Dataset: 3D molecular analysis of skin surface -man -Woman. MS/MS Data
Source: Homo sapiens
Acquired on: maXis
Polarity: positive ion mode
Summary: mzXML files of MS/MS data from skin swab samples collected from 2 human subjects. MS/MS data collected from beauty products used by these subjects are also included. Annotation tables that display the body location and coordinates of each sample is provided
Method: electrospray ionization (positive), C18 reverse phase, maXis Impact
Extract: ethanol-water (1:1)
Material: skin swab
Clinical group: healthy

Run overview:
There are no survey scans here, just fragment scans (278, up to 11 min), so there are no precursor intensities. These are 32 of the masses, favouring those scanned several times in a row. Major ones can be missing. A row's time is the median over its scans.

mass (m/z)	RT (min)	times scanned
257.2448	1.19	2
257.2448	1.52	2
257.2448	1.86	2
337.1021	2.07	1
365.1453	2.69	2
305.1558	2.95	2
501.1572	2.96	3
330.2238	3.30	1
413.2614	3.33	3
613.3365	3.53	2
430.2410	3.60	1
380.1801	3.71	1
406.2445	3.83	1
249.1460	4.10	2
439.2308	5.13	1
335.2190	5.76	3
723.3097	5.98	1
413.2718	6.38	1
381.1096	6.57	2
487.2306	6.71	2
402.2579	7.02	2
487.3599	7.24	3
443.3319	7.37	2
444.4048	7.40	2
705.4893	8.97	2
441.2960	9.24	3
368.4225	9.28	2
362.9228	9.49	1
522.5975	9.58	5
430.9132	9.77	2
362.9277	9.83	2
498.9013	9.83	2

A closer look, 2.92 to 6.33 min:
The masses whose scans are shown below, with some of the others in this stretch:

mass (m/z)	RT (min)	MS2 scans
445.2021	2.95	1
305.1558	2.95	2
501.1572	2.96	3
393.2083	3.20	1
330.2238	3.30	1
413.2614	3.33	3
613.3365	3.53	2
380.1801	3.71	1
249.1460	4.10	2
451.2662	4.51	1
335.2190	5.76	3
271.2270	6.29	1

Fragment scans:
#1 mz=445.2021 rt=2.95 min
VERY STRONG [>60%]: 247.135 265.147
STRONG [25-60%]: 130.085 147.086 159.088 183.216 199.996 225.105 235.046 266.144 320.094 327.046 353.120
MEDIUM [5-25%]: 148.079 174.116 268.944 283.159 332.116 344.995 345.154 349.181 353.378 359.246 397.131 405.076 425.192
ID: Best ion formula, uncertain: C21H33O10+. A better scan would help confirm this. Some main peaks are unassigned, so the spectrum may be mixed.

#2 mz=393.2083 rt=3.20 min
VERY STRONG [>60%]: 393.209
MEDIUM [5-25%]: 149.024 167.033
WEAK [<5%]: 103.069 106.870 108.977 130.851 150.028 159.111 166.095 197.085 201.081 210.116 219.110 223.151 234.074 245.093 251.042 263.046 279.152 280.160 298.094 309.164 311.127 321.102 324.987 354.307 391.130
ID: Tentatively Glabrol, CC(C)=CCc1cc(C2CC(=O)c3ccc(O)c(CC=C(C)C)c3O2)ccc1O (C25H28O4, [M+H]+).

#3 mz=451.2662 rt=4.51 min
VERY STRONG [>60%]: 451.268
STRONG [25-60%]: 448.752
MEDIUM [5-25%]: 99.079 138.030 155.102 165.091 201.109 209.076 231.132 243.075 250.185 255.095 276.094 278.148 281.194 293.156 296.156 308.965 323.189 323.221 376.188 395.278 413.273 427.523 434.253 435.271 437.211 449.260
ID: Best ion formula, uncertain: C23H40NaO7+. The call may need more than this one scan. Some main peaks are unassigned, so the spectrum may be mixed.

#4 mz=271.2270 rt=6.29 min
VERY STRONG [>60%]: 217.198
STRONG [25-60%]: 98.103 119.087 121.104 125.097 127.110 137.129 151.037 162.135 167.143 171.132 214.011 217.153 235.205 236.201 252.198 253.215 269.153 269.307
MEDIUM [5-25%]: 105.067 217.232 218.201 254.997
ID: Best ion formula, uncertain: C16H31O3+. Some main peaks are unassigned, so the spectrum may be mixed.

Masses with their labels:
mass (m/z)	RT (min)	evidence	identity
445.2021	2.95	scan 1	tentatively C21H33O10+ (the spectrum may be mixed)
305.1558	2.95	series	probably an ethoxylated polymer, one of a series with steps of C2H4O
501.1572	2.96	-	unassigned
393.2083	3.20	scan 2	tentatively Glabrol, C25H28O4 [M+H]+, though it lies in a PEG-type series
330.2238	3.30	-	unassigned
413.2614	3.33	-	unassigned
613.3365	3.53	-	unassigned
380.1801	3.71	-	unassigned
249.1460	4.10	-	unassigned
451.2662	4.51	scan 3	tentatively C23H40NaO7+ (the spectrum may be mixed)
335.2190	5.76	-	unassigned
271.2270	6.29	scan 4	tentatively C16H31O3+ (the spectrum may be mixed)